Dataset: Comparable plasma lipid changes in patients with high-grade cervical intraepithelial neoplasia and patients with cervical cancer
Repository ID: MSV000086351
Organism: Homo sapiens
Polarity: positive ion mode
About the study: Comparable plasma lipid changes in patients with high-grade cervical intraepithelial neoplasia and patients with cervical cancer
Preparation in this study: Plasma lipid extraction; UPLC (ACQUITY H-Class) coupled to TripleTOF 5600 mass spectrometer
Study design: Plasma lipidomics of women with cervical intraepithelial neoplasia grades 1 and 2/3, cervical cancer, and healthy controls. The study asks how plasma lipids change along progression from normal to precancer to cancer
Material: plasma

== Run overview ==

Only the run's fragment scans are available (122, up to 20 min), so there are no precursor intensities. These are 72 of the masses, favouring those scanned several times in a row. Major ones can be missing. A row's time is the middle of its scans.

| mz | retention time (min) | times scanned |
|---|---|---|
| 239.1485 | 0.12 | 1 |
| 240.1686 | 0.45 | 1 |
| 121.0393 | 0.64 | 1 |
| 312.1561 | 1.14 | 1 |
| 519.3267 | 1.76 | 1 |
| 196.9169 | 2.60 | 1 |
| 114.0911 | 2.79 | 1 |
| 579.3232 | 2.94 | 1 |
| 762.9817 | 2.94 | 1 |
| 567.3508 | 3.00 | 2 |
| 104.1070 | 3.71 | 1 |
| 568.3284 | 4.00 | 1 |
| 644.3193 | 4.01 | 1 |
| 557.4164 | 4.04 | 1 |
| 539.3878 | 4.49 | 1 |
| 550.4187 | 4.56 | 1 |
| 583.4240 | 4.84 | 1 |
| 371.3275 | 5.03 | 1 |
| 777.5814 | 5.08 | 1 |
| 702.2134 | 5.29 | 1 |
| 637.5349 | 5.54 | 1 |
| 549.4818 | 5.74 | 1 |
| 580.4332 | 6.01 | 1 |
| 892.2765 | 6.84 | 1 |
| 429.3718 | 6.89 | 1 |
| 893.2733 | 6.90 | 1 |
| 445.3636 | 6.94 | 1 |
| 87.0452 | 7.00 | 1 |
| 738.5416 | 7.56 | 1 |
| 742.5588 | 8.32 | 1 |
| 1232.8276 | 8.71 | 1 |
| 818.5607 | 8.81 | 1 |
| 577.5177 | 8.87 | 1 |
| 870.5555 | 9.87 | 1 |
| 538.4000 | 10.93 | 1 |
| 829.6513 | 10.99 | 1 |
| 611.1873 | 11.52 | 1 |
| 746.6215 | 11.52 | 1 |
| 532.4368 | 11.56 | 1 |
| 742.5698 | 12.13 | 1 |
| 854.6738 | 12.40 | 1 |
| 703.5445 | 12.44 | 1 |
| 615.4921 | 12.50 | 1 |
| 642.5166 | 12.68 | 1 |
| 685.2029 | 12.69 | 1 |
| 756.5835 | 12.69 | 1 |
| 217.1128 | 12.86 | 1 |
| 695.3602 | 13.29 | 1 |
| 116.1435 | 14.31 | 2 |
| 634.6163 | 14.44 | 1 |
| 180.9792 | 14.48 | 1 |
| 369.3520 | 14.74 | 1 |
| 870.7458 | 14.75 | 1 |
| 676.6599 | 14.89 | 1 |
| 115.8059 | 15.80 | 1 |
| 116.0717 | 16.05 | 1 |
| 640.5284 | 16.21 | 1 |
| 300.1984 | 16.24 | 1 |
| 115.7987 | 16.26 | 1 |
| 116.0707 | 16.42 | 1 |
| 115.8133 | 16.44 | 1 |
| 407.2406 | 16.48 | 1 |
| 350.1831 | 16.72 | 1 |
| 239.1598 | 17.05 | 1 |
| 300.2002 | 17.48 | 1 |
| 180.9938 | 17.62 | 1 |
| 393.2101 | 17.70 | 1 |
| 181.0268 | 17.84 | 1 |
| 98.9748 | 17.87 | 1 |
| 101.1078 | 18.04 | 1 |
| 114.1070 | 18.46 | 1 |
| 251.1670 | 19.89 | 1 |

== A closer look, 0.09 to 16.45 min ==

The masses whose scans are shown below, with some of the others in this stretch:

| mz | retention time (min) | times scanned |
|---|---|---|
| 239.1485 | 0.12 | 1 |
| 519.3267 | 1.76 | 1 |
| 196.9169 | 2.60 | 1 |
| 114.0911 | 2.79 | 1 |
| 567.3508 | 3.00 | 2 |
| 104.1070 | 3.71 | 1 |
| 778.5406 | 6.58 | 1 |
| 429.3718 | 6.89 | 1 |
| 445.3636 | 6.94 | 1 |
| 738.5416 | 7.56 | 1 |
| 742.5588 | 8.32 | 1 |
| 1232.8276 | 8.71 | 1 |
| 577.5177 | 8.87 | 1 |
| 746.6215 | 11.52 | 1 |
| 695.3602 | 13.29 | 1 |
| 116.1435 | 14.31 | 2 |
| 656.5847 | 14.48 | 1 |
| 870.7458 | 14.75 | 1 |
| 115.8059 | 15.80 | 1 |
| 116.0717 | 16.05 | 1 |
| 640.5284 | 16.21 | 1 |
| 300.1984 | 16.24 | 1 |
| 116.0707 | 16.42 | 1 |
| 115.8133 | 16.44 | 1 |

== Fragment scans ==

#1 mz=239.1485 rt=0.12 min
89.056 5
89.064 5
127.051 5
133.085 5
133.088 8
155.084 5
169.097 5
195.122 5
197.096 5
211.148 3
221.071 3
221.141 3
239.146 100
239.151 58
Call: Tentative composition C10H23O6+.

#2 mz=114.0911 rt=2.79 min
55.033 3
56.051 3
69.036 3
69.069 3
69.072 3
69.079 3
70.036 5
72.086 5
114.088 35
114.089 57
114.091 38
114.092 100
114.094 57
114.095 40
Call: C6H12NO+; most likely C6H11NO as [M+H]+. No structure assigned.

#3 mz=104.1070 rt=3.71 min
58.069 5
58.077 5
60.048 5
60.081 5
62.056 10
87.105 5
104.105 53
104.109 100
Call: Tentative composition C5H14NO+.

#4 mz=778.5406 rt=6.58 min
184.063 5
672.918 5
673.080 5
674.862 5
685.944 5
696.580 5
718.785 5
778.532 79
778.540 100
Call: Tentative composition C44H77NO8P+. Another ion of the same compound would help confirm this.

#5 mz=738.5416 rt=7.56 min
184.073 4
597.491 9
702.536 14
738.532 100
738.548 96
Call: Tentative composition C42H77NO7P+.

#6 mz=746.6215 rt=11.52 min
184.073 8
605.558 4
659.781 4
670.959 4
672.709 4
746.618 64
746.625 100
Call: Tentative composition C41H85N3O6P+.

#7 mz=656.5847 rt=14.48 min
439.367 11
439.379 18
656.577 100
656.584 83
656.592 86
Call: The ion is C39H78NO6+.

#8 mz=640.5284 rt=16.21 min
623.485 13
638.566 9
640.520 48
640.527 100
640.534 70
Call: Likely inorganic or metal-containing ion. Confidence 0.65.

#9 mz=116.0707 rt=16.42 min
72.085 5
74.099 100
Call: Tentative composition C5H10NO2+.

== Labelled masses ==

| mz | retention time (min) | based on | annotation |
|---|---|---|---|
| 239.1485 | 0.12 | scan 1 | tentatively C10H23O6+ |
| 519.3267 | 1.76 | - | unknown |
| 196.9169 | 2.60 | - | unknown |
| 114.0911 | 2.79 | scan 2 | probably C6H11NO [M+H]+ |
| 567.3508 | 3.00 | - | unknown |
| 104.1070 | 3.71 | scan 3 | tentatively C5H14NO+ |
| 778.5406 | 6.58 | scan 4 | tentatively C44H77NO8P+ |
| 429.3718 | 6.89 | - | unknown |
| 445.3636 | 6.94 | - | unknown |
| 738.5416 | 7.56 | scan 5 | tentatively C42H77NO7P+ |
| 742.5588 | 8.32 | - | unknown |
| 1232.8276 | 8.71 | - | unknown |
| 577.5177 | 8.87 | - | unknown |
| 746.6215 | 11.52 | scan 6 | tentatively C41H85N3O6P+ |
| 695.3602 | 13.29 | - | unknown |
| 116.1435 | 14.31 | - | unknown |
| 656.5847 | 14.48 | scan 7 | probably C39H78NO6+ |
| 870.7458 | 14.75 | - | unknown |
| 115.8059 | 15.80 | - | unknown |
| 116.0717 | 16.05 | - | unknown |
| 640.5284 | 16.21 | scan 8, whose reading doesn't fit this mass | unknown |
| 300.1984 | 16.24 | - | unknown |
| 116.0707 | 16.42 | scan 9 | tentatively C5H10NO2+ |
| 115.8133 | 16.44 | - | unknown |